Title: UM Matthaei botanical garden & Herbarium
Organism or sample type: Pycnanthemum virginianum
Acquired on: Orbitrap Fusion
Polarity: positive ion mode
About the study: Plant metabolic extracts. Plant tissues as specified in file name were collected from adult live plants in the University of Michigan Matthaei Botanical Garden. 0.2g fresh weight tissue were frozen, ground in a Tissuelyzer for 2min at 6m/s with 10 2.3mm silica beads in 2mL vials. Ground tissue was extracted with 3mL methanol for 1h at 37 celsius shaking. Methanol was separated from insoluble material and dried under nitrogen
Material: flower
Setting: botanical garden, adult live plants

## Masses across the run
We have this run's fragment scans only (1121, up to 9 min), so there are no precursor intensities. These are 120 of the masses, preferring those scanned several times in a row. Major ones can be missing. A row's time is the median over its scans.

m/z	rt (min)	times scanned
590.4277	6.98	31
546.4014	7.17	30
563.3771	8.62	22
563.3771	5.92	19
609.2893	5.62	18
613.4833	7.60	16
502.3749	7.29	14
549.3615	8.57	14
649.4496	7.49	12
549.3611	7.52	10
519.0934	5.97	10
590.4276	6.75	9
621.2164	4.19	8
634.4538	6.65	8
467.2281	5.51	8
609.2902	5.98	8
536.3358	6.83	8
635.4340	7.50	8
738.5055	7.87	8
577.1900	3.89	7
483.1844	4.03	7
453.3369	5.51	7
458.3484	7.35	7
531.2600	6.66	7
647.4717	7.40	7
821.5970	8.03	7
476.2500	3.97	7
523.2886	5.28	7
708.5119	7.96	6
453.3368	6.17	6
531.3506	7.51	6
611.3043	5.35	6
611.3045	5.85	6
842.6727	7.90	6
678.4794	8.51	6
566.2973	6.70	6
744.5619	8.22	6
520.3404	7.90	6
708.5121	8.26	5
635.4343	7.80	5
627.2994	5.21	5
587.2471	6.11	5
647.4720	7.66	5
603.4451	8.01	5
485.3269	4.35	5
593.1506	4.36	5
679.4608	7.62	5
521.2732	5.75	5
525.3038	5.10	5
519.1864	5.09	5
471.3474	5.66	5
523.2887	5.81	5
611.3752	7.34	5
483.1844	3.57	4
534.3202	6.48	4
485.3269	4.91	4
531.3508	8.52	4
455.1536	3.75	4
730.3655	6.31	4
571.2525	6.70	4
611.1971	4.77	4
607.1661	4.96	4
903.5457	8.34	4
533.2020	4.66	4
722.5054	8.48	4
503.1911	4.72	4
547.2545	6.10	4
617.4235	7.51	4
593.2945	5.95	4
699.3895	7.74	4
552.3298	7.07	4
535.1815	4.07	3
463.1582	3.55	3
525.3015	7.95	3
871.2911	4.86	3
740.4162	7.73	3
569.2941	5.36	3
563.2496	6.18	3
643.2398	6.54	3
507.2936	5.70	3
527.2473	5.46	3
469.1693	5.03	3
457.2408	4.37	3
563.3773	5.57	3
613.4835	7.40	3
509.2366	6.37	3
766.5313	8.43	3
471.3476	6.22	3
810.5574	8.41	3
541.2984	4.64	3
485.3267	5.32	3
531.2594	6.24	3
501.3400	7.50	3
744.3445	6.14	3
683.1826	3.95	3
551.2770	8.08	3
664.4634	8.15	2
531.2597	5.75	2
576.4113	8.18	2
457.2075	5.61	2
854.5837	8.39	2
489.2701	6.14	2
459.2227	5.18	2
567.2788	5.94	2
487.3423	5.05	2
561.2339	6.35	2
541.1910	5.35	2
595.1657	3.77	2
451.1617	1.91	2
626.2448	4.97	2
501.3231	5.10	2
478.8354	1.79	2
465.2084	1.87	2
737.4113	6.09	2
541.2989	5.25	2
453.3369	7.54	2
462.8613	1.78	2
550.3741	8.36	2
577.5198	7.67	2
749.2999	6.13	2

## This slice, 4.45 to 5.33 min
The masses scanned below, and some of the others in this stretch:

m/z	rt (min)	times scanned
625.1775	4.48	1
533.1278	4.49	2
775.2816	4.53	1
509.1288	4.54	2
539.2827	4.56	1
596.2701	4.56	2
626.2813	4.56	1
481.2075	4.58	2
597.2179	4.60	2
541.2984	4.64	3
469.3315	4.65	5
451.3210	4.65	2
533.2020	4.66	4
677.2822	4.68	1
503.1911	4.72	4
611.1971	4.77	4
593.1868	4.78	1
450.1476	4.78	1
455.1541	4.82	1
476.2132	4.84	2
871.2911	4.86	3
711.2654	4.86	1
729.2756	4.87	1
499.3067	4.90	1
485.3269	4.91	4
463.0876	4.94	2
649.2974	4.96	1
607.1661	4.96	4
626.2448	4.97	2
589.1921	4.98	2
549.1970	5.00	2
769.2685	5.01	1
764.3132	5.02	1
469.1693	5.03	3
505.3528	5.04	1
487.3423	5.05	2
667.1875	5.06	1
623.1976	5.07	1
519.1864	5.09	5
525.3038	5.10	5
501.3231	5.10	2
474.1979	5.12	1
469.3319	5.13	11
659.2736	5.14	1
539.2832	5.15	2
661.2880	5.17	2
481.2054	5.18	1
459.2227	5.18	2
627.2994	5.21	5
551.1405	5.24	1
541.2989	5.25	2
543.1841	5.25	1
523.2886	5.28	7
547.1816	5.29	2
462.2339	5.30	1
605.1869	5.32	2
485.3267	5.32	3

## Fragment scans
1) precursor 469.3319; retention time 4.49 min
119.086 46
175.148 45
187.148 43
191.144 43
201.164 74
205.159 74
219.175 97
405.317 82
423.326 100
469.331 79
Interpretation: Peaks explained: 405.317 C29H41O+, 219.175 C15H23O+, 205.159 C14H21O+, 201.164 C15H21+, 175.148 C13H19+, 119.086 C9H11+. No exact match. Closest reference: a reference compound, C=C(C)C1CCC2(C(=O)O)CCC3(C)C(CCC4C5(C)CCC(=O)C(C)(C)C5C(O)CC43C)C12 ([M+H]+ 471.3469), shifted by -2.0157 (-H2). Formula C30H44O4, [M+H]+. The formula is firmer than the structure.

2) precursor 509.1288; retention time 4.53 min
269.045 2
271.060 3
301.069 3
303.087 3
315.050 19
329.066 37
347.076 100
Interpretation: Ion C23H25O13+, likely [M+H]+ of C23H24O13; structure open. (p = 0.73)

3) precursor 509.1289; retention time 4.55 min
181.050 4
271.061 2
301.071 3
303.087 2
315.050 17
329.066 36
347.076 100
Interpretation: Ion C23H25O13+, likely [M+H]+ of C23H24O13; structure open. (p = 0.73)

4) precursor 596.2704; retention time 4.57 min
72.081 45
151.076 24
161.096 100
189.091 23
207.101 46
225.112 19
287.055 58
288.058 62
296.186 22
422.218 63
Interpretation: Peaks explained: 422.218 C22H32NO7+, 287.055 C15H11O6+, 207.101 C12H15O3+, 161.096 C11H13O+, 151.076 C9H11O2+, 72.081 C4H10N+. Ion C29H42NO12+, likely [M+H]+ of C29H41NO12; structure open. (p = 0.85)

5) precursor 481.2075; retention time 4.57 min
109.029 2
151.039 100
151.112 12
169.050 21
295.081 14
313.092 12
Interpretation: Assigned product ions: 295.081 C14H15O7+, 169.050 C8H9O4+, 151.039 C8H7O3+. Ion C24H33O10+, likely [M+H]+ of C24H32O10; structure open. (p = 0.78).
Possible structures for C24H32O10 [M+H]+ (probability): 0.17 COc1cc(C(=O)OCC2OC(OCC3C(C)=CC(=O)CC3(C)C)C(O)C(O)C2O)ccc1O (in silico); 0.83 something else

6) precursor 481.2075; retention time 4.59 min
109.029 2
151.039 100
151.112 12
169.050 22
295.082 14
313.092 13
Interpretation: Composition C24H33O10+; not identified further. (p = 0.97)

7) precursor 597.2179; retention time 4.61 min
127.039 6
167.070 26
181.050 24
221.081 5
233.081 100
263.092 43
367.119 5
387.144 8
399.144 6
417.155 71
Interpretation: Tentatively COc1cc(C(=O)C2COC(c3cc(OC)c(OC4OC(CO)C(O)C(O)C4O)c(OC)c3)C2CO)cc(OC)c1O or a related isomer (C28H36O14, [M+H]+). (p = 0.52) Likely class: Lignan glycosides.

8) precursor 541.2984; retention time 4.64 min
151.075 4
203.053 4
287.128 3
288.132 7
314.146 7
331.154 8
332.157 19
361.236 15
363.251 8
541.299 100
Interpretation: Best ion formula, uncertain: C26H46NaO10+. A better scan would help confirm this.

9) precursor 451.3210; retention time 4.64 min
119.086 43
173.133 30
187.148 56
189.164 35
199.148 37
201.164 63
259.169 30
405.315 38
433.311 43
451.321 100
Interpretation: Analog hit: Betulonic acid | C=C(C)C1CCC2(C(=O)O)CCC3(C)C(CCC4C5(C)CCC(=O)C(C)(C)C5CCC43C)C12 | [M+H]+ | delta -4.0313 | -H4. That gives C30H42O3 ([M+H]+). The formula is firmer than the structure.

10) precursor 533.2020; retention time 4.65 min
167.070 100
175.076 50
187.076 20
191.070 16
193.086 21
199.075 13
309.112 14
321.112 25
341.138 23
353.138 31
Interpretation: Tentatively COc1cc(C2Oc3c(OC)cc(C=CCO)cc3C2COC2OC(CO)C(O)C(O)C2O)cc(OC)c1O or a related isomer (C27H34O12, [M+H-H2O]+). (p = 0.52) Likely class: 2-arylbenzofuran flavonoids.

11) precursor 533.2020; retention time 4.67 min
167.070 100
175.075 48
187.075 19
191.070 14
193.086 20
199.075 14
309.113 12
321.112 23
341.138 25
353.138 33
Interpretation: Peaks explained: 353.138 C21H21O5+, 341.138 C20H21O5+, 175.075 C11H11O2+, 167.070 C9H11O3+. Tentatively COc1cc(C2Oc3c(OC)cc(C=CCO)cc3C2COC2OC(CO)C(O)C(O)C2O)cc(OC)c1O or a related isomer (C27H34O12, [M+H-H2O]+). (p = 0.52) Likely class: 2-arylbenzofuran flavonoids.

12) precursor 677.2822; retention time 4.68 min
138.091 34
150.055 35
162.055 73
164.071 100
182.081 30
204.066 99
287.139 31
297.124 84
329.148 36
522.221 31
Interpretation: Fragments: 297.124 C17H17N2O3+, 204.066 C11H10NO3+, 164.071 C9H10NO2+, 162.055 C9H8NO2+. Ion C35H41N4O10+, likely [M+H]+ of C35H40N4O10; structure open. (p = 0.99) Likely class: Tetrapyrroles and derivatives.

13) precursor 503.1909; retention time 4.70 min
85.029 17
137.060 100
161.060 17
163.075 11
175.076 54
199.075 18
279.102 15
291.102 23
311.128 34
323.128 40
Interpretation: Composition C26H31O10+; not identified further. (p = 1.00)

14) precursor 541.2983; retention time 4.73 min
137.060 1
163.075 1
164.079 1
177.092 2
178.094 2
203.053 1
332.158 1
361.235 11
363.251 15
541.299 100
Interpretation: Assigned ions: 363.251 C20H36NaO4+, 361.235 C20H34NaO4+, 177.092 C11H13O2+, 163.075 C10H11O2+. Ion C26H46NaO10+, likely [M+Na]+ of C26H46O10; structure open. (p = 0.77)

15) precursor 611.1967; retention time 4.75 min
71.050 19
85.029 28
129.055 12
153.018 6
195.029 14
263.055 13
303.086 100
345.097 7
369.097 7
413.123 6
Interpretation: C28H34O15, seen as [M+H]+. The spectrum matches Hesperidin, COc1ccc(C2CC(=O)c3c(O)cc(OC4OC(COC5OC(C)C(O)C(O)C5O)C(O)C(O)C4O)cc3O2)cc1O (MSI level 2). Ambiguous: Neohesperidin (COc1ccc(C2CC(=O)c3c(O)cc(OC4OC(CO)C(O)C(O)C4OC4OC(C)C(O)C(O)C4O)cc3O2)cc1O) fits too. Belongs to Flavonoids.

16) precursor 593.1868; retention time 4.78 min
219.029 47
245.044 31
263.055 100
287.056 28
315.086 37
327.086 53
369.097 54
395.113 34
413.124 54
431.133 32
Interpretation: Composition C28H33O14+; not identified further. (p = 1.00)

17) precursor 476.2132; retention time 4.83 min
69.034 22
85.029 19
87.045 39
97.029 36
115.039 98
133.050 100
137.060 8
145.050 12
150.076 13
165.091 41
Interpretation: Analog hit: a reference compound | CC(C)=CCc1cc(OC2OC(COC3OCC(O)(CO)C3O)C(O)C(O)C2O)ccc1O | [M+NH4]+ | delta -14.0157 | -CH2. Likely C21H30O11, observed as [M+NH4]+. Suggests one CH2 fewer (demethylated form or lower homolog). The scaffold is a hypothesis.

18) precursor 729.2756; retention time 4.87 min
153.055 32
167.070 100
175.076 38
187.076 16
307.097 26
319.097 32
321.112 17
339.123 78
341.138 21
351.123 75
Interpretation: Composition C37H45O15+; not identified further. (p = 0.92)

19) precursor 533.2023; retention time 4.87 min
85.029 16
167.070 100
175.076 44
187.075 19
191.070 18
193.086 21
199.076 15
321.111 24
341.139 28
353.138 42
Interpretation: Tentatively COc1cc(C2Oc3c(OC)cc(C=CCO)cc3C2COC2OC(CO)C(O)C(O)C2O)cc(OC)c1O or a related isomer (C27H34O12, [M+H-H2O]+). (p = 0.52) Likely class: 2-arylbenzofuran flavonoids.

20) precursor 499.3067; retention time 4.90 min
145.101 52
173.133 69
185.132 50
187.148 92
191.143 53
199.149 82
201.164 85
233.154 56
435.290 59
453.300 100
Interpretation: Fragment formulas: 453.300 C29H41O4+, 187.148 C14H19+. Composition C30H43O6+; not identified further. (p = 1.00)

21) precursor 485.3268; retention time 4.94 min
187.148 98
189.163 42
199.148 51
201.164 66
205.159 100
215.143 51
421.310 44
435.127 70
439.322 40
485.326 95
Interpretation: Assigned product ions: 205.159 C14H21O+, 187.148 C14H19+. Composition C30H45O5+; not identified further. (p = 1.00)

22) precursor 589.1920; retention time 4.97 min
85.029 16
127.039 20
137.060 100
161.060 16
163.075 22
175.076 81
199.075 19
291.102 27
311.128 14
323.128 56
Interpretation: Peaks explained: 323.128 C20H19O4+, 291.102 C19H15O3+, 175.076 C11H11O2+, 137.060 C8H9O2+. Composition C29H33O13+; not identified further. (p = 0.99)

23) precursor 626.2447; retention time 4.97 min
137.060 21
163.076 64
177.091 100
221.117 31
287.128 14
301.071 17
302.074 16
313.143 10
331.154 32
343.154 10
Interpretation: Fragment formulas: 331.154 C19H23O5+, 301.071 C16H13O6+, 221.117 C13H17O3+, 177.091 C11H13O2+, 163.076 C10H11O2+, 137.060 C8H9O2+. Ion C29H40NO14+, likely [M+NH4]+ of C29H36O14; structure open. (p = 0.89).
Possible structures for C29H36O14 [M+NH4]+ (probability): 0.19 COc1cc(C2Oc3c(OC)cc(CCCO)cc3C2COC2OC(COC(=O)CC(=O)O)C(O)C(O)C2O)ccc1O (in silico); 0.81 something else

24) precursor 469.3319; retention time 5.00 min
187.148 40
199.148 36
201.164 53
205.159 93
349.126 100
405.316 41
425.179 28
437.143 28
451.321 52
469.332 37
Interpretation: Composition C30H45O4+; not identified further. (p = 1.00) Likely class: Prenol lipids.

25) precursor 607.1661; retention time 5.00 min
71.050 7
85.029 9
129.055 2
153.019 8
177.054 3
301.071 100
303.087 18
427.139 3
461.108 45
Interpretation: Assigned ions: 461.108 C22H21O11+, 303.087 C16H15O6+, 301.071 C16H13O6+, 153.019 C7H5O4+, 85.029 C4H5O2+, 71.050 C4H7O+. Ion C28H31O15+, likely [M+H]+ of C28H30O15; structure open. (p = 0.98)

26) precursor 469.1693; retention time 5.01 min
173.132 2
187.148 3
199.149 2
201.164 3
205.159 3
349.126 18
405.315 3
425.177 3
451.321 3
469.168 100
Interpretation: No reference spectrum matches. No confident formula. By mass alone: 173.132 C13H17+.

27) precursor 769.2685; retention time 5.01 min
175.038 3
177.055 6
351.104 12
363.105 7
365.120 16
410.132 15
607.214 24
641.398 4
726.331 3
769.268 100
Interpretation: Ion C37H46NaO16+, likely [M+Na]+ of C37H46O16; structure open. (p = 0.95).
Possible structures for C37H46O16 [M+Na]+ (probability): 0.14 COc1cc(C2OCC3C(c4cc(OC)c(OC(CO)C(O)c5ccc(OC6OC(CO)C(O)C(O)C6O)c(OC)c5)c(OC)c4)OCC23)ccc1O (in silico); 0.04 COc1cc(C2OC(c3cc(OC)c(OC(CO)C(O)c4ccc(OC5OC(CO)C(O)C(O)C5O)c(OC)c4)c(OC)c3)C3COCC23)ccc1O; 0.82 something else

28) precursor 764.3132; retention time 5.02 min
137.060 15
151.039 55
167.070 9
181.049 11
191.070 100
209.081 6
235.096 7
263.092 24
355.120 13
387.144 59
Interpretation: Comes out with scan 27, and the two masses fit one molecule, C37H46O16, as [M+Na]+ there and [M+NH4]+ here. Tentatively COc1cc(C2OC(c3cc(OC)c(OC(CO)C(O)c4ccc(OC5OC(CO)C(O)C(O)C5O)c(OC)c4)c(OC)c3)C3COCC23)ccc1O or a related isomer (C37H46O16, [M+NH4]+). (p = 0.52) Likely class: Lignan glycosides.

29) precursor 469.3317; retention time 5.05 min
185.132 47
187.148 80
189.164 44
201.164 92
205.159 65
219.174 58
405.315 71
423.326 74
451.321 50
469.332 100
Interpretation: Fragment formulas: 405.315 C29H41O+, 205.159 C14H21O+, 201.164 C15H21+, 187.148 C14H19+. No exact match. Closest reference: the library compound, C=C(C)C1CCC2(C(=O)O)CCC3(C)C(CCC4C5(C)CCC(=O)C(C)(C)C5C(O)CC43C)C12 ([M+H]+ 471.3469), shifted by -2.0157 (-H2). Likely C30H44O4, observed as [M+H]+. The formula is firmer than the structure.

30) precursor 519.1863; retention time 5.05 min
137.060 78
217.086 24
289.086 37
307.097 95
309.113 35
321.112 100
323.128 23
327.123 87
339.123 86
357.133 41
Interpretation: Fragments: 321.112 C20H17O4+, 307.097 C19H15O4+. Composition C26H31O11+; not identified further. (p = 0.98)

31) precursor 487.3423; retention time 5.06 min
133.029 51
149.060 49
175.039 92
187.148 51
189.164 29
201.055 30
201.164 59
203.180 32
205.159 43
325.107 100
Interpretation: Peaks explained: 205.159 C14H21O+, 201.164 C15H21+, 187.148 C14H19+, 175.039 C10H7O3+, 149.060 C9H9O2+, 133.029 C8H5O2+. Ion C30H47O5+, likely [M+H]+ of C30H46O5; structure open. (p = 0.77)

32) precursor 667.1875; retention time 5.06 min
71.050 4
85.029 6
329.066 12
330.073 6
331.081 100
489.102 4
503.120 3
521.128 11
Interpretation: Ion C30H35O17+, likely [M+H]+ of C30H34O17; structure open. (p = 0.95) Likely class: Flavonoids.

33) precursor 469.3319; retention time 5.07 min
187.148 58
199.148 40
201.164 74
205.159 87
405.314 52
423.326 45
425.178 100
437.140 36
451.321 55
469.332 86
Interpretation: Composition C30H45O4+; not identified further. (p = 1.00) Likely class: Prenol lipids.

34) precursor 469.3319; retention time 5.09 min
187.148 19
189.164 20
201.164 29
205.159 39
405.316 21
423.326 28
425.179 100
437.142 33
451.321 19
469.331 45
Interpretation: Assigned product ions: 423.326 C29H43O2+, 405.316 C29H41O+, 205.159 C14H21O+, 201.164 C15H21+. Composition C30H45O4+; not identified further. (p = 1.00) Likely class: Prenol lipids.

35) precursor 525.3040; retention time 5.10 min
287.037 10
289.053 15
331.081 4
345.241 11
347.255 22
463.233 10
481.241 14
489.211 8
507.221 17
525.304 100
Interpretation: Fragment formulas: 481.241 C23H38NaO9+, 347.255 C20H36NaO3+, 345.241 C20H34NaO3+, 289.053 C9H14NaO9+. Ion C26H46NaO9+, likely [M+Na]+ of C26H46O9; structure open. (p = 0.93)

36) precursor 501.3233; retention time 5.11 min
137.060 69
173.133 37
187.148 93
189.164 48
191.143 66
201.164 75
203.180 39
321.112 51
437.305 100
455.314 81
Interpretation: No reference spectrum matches. No confident formula. By mass alone: 173.133 C13H17+, 137.060 C8H9O2+.

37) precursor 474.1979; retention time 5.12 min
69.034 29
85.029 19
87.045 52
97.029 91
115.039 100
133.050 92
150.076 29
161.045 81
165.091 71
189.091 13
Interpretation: Fragment formulas: 165.091 C10H13O2+, 161.045 C6H9O5+, 133.050 C5H9O4+, 115.039 C5H7O3+, 97.029 C5H5O2+, 87.045 C4H7O2+. Composition C21H32NO11+; not identified further. (p = 0.99)

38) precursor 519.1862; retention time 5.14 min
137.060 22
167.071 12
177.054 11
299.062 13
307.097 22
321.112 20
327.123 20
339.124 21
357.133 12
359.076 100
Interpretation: Ion C26H31O11+, likely [M+H]+ of C26H30O11; structure open. (p = 0.78)

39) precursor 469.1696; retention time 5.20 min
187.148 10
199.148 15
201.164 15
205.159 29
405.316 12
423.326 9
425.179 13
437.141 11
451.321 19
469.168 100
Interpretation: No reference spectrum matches. No confident formula.

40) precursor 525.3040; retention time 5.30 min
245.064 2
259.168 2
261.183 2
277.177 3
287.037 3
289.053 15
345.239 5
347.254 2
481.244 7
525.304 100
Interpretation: Assigned ions: 289.053 C9H14NaO9+, 287.037 C9H12NaO9+, 277.177 C15H26NaO3+, 261.183 C15H26NaO2+. Ion C26H46NaO9+, likely [M+Na]+ of C26H46O9; structure open. (p = 0.77)

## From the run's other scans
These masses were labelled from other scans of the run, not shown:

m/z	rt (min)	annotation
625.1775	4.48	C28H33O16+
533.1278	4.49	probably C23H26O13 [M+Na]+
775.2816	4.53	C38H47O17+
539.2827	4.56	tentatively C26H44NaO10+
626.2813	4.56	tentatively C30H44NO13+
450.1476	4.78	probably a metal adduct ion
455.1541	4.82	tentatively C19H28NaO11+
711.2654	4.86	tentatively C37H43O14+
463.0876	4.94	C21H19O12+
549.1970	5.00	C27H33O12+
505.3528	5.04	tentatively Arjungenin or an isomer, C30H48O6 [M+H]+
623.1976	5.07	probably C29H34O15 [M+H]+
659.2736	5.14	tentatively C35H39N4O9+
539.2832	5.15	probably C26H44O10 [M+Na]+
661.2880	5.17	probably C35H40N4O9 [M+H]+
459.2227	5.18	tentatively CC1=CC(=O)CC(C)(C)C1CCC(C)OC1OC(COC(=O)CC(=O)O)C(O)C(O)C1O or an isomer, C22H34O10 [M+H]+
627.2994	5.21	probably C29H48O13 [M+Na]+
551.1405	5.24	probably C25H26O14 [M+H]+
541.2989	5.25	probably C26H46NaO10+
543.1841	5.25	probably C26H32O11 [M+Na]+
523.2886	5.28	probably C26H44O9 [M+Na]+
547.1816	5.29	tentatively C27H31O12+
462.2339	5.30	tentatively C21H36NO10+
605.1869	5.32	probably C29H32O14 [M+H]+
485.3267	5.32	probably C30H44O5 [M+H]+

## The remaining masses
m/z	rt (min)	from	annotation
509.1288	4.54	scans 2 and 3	probably C23H24O13 [M+H]+
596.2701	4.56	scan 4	probably C29H41NO12 [M+H]+
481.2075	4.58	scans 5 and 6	probably C24H32O10 [M+H]+
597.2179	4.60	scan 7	tentatively COc1cc(C(=O)C2COC(c3cc(OC)c(OC4OC(CO)C(O)C(O)C4O)c(OC)c3)C2CO)cc(OC)c1O or an isomer, C28H36O14 [M+H]+
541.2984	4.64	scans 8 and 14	probably C26H46O10 [M+Na]+
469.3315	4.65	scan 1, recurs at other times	probably C30H44O4 [M+H]+ (perhaps background, or a peak's tail)
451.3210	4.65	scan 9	probably C30H42O3 [M+H]+
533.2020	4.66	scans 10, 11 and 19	tentatively COc1cc(C2Oc3c(OC)cc(C=CCO)cc3C2COC2OC(CO)C(O)C(O)C2O)cc(OC)c1O or an isomer, C27H34O12 [M+H-H2O]+
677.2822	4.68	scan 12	probably C35H40N4O10 [M+H]+
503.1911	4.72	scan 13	C26H31O10+
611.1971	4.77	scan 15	putatively Hesperidin or an isomer, C28H34O15 [M+H]+
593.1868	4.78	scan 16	C28H33O14+
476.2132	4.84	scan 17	probably C21H30O11 [M+NH4]+
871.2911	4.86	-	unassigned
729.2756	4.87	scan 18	C37H45O15+
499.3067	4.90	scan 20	C30H43O6+
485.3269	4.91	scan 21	C30H45O5+
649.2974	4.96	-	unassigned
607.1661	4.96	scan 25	probably C28H30O15 [M+H]+
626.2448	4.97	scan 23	probably C29H36O14 [M+NH4]+
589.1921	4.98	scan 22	C29H33O13+
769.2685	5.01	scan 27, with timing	probably [M+Na]+ of the molecule that gives 764.3132 (C37H46O16)
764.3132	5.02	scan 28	tentatively COc1cc(C2OC(c3cc(OC)c(OC(CO)C(O)c4ccc(OC5OC(CO)C(O)C(O)C5O)c(OC)c4)c(OC)c3)C3COCC23)ccc1O or an isomer, C37H46O16 [M+NH4]+
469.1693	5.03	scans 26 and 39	unassigned
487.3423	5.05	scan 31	probably C30H46O5 [M+H]+
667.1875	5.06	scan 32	probably C30H34O17 [M+H]+
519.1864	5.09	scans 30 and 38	probably C26H30O11 [M+H]+
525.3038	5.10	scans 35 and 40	probably C26H46O9 [M+Na]+
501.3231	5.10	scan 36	unassigned
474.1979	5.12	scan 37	C21H32NO11+
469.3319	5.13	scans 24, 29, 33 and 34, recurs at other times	probably C30H44O4 [M+H]+ (perhaps background, or a peak's tail)
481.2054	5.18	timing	probably [M+Na]+ of the molecule that gives 459.2227 (C22H34O10)

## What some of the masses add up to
- At 5.02 min, 2 masses probably come from one molecule, tentatively COc1cc(C2OC(c3cc(OC)c(OC(CO)C(O)c4ccc(OC5OC(CO)C(O)C(O)C5O)c(OC)c4)c(OC)c3)C3COCC23)ccc1O or an isomer (C37H46O16): 764.3132 [M+NH4]+ and 769.2685 [M+Na]+.
- At 5.18 min, 2 masses probably come from one molecule, tentatively CC1=CC(=O)CC(C)(C)C1CCC(C)OC1OC(COC(=O)CC(=O)O)C(O)C(O)C1O or an isomer (C22H34O10): 459.2227 [M+H]+ and 481.2054 [M+Na]+.